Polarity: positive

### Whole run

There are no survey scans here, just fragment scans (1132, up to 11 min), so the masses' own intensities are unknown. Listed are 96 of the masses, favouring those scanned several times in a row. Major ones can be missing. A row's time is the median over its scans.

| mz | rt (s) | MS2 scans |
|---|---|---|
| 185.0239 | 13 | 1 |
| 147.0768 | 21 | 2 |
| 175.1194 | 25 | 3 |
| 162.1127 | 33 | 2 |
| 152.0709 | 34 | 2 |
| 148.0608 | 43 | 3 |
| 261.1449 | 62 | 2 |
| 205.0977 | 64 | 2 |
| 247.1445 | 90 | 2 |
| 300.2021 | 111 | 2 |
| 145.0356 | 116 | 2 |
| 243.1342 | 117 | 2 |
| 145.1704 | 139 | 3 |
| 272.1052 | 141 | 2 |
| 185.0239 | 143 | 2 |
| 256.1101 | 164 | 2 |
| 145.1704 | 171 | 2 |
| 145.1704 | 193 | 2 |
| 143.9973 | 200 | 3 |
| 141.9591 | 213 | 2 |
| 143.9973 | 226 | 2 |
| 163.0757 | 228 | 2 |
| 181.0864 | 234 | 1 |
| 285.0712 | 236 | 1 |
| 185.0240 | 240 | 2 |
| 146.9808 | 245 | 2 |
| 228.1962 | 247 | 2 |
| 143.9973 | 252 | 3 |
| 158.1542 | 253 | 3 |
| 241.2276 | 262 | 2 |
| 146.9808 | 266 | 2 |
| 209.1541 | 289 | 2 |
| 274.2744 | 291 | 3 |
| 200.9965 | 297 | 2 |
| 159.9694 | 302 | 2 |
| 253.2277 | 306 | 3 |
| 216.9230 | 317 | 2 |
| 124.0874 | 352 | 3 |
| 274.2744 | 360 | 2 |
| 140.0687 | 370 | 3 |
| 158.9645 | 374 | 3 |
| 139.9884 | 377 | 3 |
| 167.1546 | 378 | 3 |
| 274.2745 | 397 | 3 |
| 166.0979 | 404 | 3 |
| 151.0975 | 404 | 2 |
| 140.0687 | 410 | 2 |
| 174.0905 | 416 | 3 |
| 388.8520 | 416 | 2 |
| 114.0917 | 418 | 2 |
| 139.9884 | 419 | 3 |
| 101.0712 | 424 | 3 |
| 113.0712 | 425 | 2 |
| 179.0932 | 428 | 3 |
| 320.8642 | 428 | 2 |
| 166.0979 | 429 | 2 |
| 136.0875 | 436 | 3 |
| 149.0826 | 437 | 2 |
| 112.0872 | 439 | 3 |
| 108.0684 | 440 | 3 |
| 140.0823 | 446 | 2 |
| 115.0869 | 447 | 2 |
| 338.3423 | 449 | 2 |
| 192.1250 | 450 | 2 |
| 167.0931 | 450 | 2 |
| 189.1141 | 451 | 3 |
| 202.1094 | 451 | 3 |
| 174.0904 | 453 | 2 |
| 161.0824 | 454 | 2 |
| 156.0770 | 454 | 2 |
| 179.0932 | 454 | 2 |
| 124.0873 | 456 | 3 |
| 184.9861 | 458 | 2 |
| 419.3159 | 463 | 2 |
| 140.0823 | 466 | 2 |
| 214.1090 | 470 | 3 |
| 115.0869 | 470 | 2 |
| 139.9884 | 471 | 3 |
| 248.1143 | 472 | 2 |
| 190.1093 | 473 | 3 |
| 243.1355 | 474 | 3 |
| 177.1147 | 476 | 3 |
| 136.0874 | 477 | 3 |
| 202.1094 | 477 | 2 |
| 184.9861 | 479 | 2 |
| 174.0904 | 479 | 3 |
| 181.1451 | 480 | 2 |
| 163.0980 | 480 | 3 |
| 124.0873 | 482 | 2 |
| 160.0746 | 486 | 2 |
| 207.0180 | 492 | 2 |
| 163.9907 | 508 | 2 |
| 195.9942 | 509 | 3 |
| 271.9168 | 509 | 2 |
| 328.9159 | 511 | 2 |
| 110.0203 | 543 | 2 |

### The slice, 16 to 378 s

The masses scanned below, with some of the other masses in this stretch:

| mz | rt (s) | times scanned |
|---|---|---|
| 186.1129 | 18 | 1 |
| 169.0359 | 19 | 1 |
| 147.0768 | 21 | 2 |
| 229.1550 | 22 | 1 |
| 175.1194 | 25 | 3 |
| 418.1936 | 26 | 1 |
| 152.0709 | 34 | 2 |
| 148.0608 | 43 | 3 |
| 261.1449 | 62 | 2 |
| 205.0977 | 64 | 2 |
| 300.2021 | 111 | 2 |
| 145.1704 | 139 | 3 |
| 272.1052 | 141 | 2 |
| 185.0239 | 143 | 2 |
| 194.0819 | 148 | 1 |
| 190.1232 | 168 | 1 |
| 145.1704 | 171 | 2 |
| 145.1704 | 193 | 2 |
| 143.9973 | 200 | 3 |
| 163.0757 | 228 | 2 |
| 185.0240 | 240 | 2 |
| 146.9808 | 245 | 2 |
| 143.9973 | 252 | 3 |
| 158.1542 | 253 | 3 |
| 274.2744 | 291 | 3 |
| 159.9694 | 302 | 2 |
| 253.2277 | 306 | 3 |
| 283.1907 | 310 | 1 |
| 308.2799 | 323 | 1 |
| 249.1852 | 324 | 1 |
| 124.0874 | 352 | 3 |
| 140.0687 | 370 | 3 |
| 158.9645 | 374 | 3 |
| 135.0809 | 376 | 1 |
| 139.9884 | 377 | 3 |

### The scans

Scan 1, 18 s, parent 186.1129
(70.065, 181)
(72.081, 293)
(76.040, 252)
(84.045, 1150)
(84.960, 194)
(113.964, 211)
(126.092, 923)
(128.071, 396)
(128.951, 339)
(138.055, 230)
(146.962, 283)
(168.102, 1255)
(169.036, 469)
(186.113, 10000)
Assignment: Ion formula C9H16NO3+; adduct and structure open. Confidence 1.00.
Assigned peaks:
- 70.065 = C4H8N+
- 72.081 = C4H10N+
- 76.040 = C2H6NO2+
- 84.045 = C4H6NO+
- 126.092 = C7H12NO+
- 128.071 = C6H10NO2+
- 138.055 = C7H8NO2+
- 168.102 = C9H14NO2+
- 186.113 = C9H16NO3+ (precursor)

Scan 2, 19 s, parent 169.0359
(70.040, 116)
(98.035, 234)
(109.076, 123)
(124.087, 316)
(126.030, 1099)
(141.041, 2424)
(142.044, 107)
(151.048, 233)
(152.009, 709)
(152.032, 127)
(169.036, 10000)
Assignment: [M+H]+ of Uric acid (C5H4N4O3); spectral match. O=c1[nH]c(=O)c2[nH]c(=O)[nH]c2[nH]1. Belongs to Organoheterocyclic compounds / Imidazopyrimidines.
Assigned peaks:
- 98.035 = C3H4N3O+
- 126.030 = C4H4N3O2+
- 141.041 = C4H5N4O2+
- 169.036 = C5H5N4O3+ (precursor)

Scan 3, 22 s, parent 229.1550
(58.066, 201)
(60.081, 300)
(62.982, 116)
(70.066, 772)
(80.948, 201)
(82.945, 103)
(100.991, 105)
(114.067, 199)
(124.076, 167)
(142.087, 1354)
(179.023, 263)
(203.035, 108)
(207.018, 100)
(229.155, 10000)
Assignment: Ion formula C11H21N2O3+; adduct and structure open. Confidence 1.00. Class: Carboxylic acids and derivatives.
Assigned peaks:
- 58.066 = C3H8N+
- 60.081 = C3H10N+
- 70.066 = C4H8N+
- 124.076 = C7H10NO+
- 142.087 = C7H12NO2+
- 229.155 = C11H21N2O3+ (precursor)

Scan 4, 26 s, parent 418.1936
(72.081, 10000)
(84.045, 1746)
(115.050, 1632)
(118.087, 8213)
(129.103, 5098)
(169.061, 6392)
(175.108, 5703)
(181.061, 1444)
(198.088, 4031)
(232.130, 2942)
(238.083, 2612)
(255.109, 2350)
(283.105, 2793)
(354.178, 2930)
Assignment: C16H28N5O8+; most likely C16H27N5O8 as [M+H]+. No structure assigned. Confidence 1.00. Class: Polypeptides.
Structure candidates for C16H27N5O8 [M+H]+, most likely first:
- CC(C)C(NC(=O)CNC(=O)CNC(=O)CNC(=O)C(N)CCC(=O)O)C(=O)O (in silico) (0.21)
- other (0.79)
Assigned peaks:
- 72.081 = C4H10N+
- 84.045 = C4H6NO+
- 115.050 = C4H7N2O2+
- 118.087 = C5H12NO2+
- 129.103 = C6H13N2O+
- 169.061 = C7H9N2O3+
- 175.108 = C7H15N2O3+
- 181.061 = C8H9N2O3+
- 198.088 = C8H12N3O3+
- 232.130 = C9H18N3O4+
- 238.083 = C10H12N3O4+
- 255.109 = C10H15N4O4+
- 283.105 = C11H15N4O5+
- 354.178 = C15H24N5O5+

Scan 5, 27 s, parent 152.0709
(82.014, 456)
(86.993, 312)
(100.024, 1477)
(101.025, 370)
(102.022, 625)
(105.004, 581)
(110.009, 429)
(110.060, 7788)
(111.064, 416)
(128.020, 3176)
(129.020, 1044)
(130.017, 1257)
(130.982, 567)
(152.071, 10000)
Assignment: Acetaminophen, CC(=O)Nc1ccc(O)cc1; C8H9NO2, [M+H]+. No standard was run. Confidence 0.92. Class: Phenols.
Structure candidates for C8H9NO2 [M+H]+, most likely first:
- Acetaminophen, CC(=O)Nc1ccc(O)cc1 (0.92)
- other (0.08)
Assigned peaks:
- 110.060 = C6H8NO+
- 152.071 = C8H10NO2+ (precursor)

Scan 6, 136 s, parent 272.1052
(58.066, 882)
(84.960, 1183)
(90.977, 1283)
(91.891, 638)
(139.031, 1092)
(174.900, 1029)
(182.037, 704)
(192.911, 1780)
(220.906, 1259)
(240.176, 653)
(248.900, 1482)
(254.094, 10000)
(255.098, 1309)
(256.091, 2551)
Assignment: C13H19ClNO3+; most likely C13H18ClNO3 as [M+H]+. No structure assigned. Some main peaks are unassigned, so the spectrum may be mixed.

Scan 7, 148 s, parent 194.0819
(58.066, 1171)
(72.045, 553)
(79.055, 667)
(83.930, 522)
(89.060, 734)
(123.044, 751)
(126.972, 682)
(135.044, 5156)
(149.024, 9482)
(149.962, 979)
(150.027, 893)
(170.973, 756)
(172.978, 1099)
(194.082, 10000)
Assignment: Formula candidates: C10H12NO3+, score 0.52. Top candidate: [M+H]+ of C10H11NO3. If C10H12NO3+: assigned ions: 149.024 C8H5O3+, 135.044 C8H7O2+, 123.044 C7H7O2+, 89.060 C4H9O2+, 79.055 C6H7+, 72.045 C3H6NO+, 58.066 C3H8N+. Mass differences fit C2H7N to 149.024.

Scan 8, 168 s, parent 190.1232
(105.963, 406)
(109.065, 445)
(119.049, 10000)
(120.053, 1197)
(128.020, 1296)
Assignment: Best ion formula, uncertain: C12H16NO+. Confidence 0.80. Class: Benzene and substituted derivatives.
Assigned peaks:
- 109.065 = C7H9O+
- 119.049 = C8H7O+

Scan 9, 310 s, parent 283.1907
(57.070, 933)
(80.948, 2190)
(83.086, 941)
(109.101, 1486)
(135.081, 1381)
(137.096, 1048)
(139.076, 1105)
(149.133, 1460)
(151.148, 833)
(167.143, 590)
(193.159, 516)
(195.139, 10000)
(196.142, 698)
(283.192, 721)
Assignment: Ion formula C16H27O4+; adduct and structure open. Confidence 0.97.
Assigned peaks:
- 57.070 = C4H9+
- 83.086 = C6H11+
- 109.101 = C8H13+
- 135.081 = C9H11O+
- 137.096 = C9H13O+
- 139.076 = C8H11O2+
- 149.133 = C11H17+
- 151.148 = C11H19+
- 167.143 = C11H19O+
- 193.159 = C13H21O+
- 195.139 = C12H19O2+
- 283.192 = C16H27O4+ (precursor)

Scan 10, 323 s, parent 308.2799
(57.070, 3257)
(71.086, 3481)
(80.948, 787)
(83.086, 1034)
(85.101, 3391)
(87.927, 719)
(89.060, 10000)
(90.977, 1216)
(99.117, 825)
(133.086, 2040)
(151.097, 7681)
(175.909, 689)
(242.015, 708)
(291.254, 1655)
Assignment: C16H38NO4+; most likely C16H34O4 as [M+NH4]+. No structure assigned. Confidence 0.97. Class: Organooxygen compounds.
Structure candidates for C16H34O4 [M+NH4]+, most likely first:
- 2-[2-(2-decoxyethoxy)ethoxy]ethanol, CCCCCCCCCCOCCOCCOCCO (0.49)
- 2-[2-[2-(8-methylnonoxy)ethoxy]ethoxy]ethanol, CC(C)CCCCCCCOCCOCCOCCO (0.14)
- 2-[2-[2-(3-methylnonoxy)ethoxy]ethoxy]ethanol, CCCCCCC(C)CCOCCOCCOCCO (0.06)
- 2-[2-[2-(7-methylnonoxy)ethoxy]ethoxy]ethanol, CCC(C)CCCCCCOCCOCCOCCO (0.04)
- other (0.27)
Assigned peaks:
- 57.070 = C4H9+
- 71.086 = C5H11+
- 83.086 = C6H11+
- 85.101 = C6H13+
- 99.117 = C7H15+
- 151.097 = C6H15O4+
- 291.254 = C16H35O4+

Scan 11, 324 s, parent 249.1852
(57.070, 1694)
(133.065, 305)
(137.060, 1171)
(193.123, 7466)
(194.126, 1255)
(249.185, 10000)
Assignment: C16H25O2+; most likely C16H24O2 as [M+H]+. No structure assigned. Confidence 0.97.
Structure candidates for C16H24O2 [M+H]+, most likely first:
- 3',5'-Bis(tert-butyl)-4'-hydroxyacetophenone, CC(=O)c1cc(C(C)(C)C)c(O)c(C(C)(C)C)c1 (0.42)
- 1-(3,5-dibutyl-4-hydroxyphenyl)ethanone, CCCCc1cc(C(C)=O)cc(CCCC)c1O (0.03)
- other (0.55)
Assigned peaks:
- 57.070 = C4H9+
- 133.065 = C9H9O+
- 137.060 = C8H9O2+
- 193.123 = C12H17O2+
- 249.185 = C16H25O2+ (precursor)

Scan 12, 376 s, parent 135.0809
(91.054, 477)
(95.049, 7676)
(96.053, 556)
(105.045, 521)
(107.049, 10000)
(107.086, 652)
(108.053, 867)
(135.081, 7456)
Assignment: Ion formula C9H11O+; adduct and structure open. Confidence 1.00. Class: Phenol ethers.
Assigned peaks:
- 91.054 = C7H7+
- 95.049 = C6H7O+
- 107.049 = C7H7O+
- 107.086 = C8H11+
- 135.081 = C9H11O+ (precursor)

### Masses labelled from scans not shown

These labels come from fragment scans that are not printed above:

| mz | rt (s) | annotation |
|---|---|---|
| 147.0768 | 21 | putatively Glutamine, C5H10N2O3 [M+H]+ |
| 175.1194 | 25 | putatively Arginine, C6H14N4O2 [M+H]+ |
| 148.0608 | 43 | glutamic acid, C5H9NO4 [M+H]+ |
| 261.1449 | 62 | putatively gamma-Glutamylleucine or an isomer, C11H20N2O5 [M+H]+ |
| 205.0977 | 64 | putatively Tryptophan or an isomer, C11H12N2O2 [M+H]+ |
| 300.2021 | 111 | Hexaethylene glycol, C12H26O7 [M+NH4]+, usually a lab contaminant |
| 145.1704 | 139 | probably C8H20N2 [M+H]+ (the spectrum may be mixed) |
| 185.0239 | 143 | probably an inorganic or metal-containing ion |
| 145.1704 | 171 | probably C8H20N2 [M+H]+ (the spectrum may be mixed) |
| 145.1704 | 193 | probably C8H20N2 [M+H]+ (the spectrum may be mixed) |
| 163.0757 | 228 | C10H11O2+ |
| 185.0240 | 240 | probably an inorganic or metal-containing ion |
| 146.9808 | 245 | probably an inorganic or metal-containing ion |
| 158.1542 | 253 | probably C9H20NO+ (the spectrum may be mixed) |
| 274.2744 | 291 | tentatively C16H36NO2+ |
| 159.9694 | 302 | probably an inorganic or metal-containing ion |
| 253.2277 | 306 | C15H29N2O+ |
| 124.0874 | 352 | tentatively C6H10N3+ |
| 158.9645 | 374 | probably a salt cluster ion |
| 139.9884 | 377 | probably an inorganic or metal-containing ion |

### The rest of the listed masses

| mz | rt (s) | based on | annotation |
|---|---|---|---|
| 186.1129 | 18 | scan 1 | C9H16NO3+ |
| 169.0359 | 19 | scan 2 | putatively Uric acid, C5H4N4O3 [M+H]+ |
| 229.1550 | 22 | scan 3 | C11H21N2O3+ |
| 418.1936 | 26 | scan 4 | probably C16H27N5O8 [M+H]+ |
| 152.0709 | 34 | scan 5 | Acetaminophen, C8H9NO2 [M+H]+ |
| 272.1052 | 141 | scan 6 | probably C13H18ClNO3 [M+H]+ (the spectrum may be mixed) |
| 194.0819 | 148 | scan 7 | unlabelled |
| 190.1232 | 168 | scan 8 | tentatively C12H16NO+ |
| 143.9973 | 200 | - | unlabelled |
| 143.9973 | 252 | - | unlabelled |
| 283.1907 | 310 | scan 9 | C16H27O4+ |
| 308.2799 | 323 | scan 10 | probably C16H34O4 [M+NH4]+ |
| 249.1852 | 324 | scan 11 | probably C16H24O2 [M+H]+ |
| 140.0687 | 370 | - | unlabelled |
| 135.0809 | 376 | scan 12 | C9H11O+ |